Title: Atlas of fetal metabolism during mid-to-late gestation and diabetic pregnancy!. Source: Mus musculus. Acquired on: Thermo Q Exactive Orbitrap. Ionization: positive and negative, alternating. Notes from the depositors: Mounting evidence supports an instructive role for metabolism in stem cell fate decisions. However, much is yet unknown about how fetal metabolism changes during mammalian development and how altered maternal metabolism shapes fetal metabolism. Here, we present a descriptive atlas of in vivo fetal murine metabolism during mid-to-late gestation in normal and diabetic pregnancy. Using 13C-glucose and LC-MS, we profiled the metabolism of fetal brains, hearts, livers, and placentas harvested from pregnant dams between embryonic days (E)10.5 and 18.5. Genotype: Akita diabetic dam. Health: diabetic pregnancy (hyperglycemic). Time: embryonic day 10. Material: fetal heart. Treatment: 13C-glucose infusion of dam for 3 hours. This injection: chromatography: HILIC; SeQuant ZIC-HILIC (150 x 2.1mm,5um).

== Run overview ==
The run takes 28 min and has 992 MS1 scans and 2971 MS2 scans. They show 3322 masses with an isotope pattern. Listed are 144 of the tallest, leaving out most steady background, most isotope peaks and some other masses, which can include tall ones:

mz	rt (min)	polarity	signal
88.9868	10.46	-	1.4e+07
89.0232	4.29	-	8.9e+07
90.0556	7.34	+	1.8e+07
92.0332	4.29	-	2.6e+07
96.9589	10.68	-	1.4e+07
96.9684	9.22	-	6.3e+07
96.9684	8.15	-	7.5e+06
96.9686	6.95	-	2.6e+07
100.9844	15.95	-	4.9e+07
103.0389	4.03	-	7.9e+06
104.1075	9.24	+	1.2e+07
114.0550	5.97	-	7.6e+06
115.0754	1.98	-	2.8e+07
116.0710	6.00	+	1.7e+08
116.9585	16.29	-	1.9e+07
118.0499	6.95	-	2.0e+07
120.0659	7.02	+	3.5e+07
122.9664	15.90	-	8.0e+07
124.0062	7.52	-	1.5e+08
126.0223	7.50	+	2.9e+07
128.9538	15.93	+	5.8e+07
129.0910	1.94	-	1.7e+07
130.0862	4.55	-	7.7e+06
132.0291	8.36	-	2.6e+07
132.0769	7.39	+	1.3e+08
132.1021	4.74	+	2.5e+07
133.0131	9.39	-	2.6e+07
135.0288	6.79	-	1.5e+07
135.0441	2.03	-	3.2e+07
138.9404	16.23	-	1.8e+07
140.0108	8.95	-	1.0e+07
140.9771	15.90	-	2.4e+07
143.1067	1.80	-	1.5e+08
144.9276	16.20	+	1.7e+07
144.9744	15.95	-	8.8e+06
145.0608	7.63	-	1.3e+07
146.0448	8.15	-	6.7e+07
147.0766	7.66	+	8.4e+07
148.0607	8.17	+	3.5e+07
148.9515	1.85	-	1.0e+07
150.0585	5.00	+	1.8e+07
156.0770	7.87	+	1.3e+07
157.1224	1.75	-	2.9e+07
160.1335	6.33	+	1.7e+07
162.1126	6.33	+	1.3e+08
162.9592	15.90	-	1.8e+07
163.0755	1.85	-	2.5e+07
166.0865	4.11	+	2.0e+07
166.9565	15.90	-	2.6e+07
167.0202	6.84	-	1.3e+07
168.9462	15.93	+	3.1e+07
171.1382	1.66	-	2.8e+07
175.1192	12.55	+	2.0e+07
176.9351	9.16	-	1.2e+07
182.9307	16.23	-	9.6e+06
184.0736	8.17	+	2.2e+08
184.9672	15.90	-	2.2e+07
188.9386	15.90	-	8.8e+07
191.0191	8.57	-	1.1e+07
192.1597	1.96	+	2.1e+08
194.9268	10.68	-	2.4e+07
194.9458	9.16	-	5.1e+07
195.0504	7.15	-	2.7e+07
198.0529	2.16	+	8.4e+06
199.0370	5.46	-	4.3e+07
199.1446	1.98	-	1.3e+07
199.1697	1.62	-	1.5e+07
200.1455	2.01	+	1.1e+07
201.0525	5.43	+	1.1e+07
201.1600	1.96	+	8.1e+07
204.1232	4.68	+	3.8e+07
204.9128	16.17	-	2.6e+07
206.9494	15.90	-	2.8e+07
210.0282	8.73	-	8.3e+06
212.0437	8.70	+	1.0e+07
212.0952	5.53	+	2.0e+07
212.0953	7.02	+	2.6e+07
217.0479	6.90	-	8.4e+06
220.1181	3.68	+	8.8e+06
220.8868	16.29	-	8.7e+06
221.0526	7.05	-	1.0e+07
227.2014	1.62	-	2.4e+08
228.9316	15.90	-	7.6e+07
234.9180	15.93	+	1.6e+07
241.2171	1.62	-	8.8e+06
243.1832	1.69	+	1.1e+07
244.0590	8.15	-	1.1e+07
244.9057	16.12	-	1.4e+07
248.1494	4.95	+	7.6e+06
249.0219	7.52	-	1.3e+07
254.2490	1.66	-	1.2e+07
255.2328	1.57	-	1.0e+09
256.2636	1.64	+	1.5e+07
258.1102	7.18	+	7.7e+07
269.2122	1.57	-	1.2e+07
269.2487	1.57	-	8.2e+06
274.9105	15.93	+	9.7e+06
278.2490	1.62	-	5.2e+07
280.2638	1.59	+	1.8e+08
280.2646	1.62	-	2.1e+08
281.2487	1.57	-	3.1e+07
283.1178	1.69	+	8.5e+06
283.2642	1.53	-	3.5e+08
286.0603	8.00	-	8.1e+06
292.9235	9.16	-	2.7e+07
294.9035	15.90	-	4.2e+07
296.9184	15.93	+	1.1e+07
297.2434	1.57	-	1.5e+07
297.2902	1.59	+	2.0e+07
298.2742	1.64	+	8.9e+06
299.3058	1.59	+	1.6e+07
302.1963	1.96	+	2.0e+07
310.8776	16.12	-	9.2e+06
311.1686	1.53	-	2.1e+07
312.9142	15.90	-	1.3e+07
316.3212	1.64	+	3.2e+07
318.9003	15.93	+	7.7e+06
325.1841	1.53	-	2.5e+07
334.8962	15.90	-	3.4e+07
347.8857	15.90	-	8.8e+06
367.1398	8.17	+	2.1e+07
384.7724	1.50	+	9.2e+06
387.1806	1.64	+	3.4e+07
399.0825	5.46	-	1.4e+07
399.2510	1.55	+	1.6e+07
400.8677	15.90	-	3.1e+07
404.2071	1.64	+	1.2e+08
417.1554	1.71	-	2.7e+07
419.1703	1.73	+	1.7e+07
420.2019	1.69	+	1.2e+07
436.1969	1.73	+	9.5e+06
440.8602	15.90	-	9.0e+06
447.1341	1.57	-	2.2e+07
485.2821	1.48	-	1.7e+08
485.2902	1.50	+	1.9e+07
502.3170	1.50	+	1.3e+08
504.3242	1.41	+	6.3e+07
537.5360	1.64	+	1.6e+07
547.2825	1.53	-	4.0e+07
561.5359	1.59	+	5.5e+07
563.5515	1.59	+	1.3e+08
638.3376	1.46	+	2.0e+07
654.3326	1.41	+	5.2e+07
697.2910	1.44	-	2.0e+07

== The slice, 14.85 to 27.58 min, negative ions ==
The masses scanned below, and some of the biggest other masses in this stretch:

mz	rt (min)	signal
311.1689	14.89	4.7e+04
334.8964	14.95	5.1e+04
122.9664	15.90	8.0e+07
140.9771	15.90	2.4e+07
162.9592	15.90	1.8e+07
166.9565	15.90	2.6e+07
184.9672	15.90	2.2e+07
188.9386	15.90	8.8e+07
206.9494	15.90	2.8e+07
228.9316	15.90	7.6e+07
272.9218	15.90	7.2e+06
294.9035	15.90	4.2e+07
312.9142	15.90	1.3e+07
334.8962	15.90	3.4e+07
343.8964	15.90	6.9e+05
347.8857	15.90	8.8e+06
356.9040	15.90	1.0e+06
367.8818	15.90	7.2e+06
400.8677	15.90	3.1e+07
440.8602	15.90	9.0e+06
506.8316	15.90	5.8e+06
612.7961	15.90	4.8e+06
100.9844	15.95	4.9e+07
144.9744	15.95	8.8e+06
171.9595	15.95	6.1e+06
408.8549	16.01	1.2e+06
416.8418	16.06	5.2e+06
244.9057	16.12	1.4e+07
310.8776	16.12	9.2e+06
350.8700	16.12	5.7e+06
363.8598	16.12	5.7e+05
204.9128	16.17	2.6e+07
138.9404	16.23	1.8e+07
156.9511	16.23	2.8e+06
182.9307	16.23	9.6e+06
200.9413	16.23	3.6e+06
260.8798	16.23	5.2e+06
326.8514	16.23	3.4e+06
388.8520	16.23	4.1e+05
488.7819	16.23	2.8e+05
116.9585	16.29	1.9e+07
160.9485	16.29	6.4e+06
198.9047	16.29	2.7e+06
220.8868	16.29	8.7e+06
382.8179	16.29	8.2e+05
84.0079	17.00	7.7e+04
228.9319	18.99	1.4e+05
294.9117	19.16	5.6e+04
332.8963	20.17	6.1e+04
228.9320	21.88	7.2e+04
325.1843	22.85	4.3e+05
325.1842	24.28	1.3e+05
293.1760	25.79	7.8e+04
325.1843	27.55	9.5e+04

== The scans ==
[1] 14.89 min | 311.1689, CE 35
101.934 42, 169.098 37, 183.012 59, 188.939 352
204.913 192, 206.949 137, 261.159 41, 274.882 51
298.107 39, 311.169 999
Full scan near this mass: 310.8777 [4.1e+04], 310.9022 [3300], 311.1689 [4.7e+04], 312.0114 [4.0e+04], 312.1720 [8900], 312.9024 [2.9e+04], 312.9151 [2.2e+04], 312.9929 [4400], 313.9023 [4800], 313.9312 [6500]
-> Likely formula C17H28O3S ([M-H]-, ion C17H27O3S-). The spectrum may be mixed.

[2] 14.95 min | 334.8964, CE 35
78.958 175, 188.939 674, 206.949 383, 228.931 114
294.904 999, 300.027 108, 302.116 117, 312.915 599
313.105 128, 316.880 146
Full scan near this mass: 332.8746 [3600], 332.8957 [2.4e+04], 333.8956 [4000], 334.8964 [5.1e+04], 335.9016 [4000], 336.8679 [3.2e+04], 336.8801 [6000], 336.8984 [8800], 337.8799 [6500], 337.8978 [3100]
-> Reads as inorganic or metal-containing ion.

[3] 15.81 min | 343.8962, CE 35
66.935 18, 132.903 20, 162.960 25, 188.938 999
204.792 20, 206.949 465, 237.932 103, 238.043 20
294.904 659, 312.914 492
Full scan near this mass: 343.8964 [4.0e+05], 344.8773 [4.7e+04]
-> Reads as inorganic or metal-containing ion.

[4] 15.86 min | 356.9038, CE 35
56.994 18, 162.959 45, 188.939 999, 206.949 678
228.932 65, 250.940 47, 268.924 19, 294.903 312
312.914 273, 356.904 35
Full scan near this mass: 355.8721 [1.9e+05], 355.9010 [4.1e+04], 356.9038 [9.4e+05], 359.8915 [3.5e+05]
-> Reads as inorganic or metal-containing ion.

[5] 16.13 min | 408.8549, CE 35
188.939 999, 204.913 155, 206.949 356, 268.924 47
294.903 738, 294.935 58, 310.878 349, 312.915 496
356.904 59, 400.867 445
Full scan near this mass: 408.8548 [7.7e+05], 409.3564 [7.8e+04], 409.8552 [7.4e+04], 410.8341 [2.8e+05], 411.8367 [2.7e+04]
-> Reads as inorganic or metal-containing ion.

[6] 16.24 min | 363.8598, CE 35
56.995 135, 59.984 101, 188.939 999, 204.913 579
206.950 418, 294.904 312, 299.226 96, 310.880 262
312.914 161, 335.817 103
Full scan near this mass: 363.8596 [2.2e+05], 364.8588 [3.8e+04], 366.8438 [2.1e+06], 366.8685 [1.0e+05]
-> Reads as inorganic or metal-containing ion.

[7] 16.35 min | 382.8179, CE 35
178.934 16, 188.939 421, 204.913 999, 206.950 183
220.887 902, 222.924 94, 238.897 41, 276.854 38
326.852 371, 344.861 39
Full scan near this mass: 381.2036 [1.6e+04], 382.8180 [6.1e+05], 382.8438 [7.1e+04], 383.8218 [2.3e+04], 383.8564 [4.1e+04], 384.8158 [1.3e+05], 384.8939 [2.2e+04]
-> Reads as inorganic or metal-containing ion.

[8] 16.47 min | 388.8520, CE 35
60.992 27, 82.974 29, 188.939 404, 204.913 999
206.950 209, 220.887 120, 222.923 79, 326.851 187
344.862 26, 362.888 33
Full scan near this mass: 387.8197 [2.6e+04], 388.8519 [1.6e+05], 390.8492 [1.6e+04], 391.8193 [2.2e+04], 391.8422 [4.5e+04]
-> Reads as inorganic or metal-containing ion.

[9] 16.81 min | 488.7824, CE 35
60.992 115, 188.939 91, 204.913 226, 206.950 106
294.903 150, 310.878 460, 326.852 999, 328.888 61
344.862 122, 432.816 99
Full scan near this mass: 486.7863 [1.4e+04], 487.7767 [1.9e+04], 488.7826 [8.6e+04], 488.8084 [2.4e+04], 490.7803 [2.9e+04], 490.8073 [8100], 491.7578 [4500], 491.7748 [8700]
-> Reads as inorganic or metal-containing ion.

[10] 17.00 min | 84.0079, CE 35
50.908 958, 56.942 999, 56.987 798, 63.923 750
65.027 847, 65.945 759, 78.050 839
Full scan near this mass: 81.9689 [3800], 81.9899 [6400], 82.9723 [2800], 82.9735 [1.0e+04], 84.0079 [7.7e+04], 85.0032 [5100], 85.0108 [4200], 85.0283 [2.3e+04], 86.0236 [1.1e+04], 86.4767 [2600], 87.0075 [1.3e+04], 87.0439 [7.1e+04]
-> Reads as inorganic or metal-containing ion.

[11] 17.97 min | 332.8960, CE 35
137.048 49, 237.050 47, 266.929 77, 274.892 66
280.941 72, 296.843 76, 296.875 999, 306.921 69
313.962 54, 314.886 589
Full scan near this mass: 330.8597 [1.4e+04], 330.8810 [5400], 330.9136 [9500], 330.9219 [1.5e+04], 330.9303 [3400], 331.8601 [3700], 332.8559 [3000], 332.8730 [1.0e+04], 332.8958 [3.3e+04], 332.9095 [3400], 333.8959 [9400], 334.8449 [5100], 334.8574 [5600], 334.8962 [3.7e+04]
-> Reads as inorganic or metal-containing ion.

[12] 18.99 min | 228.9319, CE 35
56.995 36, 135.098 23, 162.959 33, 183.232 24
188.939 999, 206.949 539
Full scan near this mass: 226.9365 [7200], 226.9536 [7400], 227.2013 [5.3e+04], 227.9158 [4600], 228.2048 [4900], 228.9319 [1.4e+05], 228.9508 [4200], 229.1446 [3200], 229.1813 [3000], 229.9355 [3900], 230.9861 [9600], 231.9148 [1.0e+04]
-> Reads as inorganic or metal-containing ion.

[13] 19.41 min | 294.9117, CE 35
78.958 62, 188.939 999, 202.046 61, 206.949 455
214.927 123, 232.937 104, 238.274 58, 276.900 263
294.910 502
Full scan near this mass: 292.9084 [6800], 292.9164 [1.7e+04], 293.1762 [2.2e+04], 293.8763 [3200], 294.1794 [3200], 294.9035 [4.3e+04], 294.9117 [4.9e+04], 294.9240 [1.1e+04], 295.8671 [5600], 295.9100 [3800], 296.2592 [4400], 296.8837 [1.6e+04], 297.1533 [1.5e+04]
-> Reads as inorganic or metal-containing ion. The spectrum may be mixed.

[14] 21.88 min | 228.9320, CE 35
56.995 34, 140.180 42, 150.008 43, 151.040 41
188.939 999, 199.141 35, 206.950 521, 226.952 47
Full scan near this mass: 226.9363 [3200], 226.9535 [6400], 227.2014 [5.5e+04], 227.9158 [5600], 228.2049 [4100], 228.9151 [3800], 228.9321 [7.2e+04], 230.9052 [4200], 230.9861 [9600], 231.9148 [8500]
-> Reads as inorganic or metal-containing ion.

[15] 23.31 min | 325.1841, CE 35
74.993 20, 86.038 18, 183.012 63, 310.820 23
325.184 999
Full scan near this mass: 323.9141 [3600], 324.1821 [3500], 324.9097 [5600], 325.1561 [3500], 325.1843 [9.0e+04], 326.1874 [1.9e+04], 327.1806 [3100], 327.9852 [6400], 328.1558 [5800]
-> Ion formula probably C18H29O3S-.
Peaks: 325.184 precursor; 183.012 C8H7O3S- loss of C10H22

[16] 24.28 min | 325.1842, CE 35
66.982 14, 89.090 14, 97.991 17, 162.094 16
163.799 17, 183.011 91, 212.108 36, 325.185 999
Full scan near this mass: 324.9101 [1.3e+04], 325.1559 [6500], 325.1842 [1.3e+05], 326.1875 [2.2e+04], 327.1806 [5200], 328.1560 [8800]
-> Ion formula probably C18H29O3S-. A better scan would help confirm this.

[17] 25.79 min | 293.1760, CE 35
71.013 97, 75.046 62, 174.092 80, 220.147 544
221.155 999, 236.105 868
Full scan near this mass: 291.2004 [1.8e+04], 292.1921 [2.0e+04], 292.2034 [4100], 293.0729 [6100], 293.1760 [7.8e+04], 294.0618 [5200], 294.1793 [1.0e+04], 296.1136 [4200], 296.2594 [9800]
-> Likely formula C17H26O4 ([M-H]-, ion C17H25O4-).
Candidates for C17H26O4 [M-H]-, with the chance of each: CC(C)(C)C1=CC(O)(CCC(=O)O)C=C(C(C)(C)C)C1=O (0.18); CCOC(=O)C1=CC(O)(C(C)(C)C)C(=O)C(C(C)(C)C)=C1 (0.04); (3,5-ditert-butyl-4-hydroxyphenyl) 3-hydroxypropanoate, CC(C)(C)c1cc(OC(=O)CCO)cc(C(C)(C)C)c1O (0.04); something else (0.74)
Peaks: 236.105 C13H16O4-•; 221.155 C14H21O2- loss of C3H4O2; 220.147 C14H20O2-•; 75.046 C3H7O2-

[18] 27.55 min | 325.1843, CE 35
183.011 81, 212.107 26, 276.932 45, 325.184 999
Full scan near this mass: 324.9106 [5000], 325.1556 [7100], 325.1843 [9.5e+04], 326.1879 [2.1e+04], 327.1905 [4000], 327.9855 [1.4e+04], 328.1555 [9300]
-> Ion formula probably C18H29O3S-.

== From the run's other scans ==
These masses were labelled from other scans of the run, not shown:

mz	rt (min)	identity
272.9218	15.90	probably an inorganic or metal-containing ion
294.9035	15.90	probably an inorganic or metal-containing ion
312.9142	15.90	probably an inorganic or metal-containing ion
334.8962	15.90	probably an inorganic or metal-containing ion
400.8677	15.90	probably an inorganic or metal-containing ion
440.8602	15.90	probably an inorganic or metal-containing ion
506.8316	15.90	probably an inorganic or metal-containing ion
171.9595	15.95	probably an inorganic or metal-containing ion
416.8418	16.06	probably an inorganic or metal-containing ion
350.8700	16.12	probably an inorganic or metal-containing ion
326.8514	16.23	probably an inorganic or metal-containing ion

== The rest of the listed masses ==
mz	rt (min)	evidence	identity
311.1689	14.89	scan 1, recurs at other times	probably C17H28O3S [M-H]- (the spectrum may be mixed) (perhaps background, or a peak's tail)
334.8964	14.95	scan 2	probably an inorganic or metal-containing ion
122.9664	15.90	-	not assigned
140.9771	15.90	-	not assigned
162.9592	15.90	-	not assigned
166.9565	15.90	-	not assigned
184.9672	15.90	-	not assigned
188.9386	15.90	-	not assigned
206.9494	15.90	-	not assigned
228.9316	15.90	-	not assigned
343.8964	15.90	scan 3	probably an inorganic or metal-containing ion
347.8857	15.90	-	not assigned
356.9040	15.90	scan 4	probably an inorganic or metal-containing ion
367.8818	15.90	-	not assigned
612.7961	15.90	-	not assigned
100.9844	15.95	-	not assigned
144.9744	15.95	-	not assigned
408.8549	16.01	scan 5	probably an inorganic or metal-containing ion
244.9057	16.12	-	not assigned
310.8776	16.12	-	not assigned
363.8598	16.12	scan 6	probably an inorganic or metal-containing ion
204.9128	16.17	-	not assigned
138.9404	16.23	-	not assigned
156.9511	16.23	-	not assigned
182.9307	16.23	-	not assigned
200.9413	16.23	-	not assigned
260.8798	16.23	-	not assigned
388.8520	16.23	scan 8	probably an inorganic or metal-containing ion
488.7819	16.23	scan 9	probably an inorganic or metal-containing ion
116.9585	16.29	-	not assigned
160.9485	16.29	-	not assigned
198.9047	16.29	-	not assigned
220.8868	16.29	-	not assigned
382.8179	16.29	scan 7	probably an inorganic or metal-containing ion
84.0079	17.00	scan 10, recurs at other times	probably an inorganic or metal-containing ion (perhaps background, or a peak's tail)
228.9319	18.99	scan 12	probably an inorganic or metal-containing ion
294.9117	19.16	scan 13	probably an inorganic or metal-containing ion
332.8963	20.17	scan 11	probably an inorganic or metal-containing ion
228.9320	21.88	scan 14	probably an inorganic or metal-containing ion
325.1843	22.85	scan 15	tentatively C18H29O3S-
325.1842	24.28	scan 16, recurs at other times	tentatively C18H29O3S- (perhaps background, or a peak's tail)
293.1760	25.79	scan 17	probably C17H26O4 [M-H]-
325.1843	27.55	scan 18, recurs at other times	tentatively C18H29O3S- (perhaps background, or a peak's tail)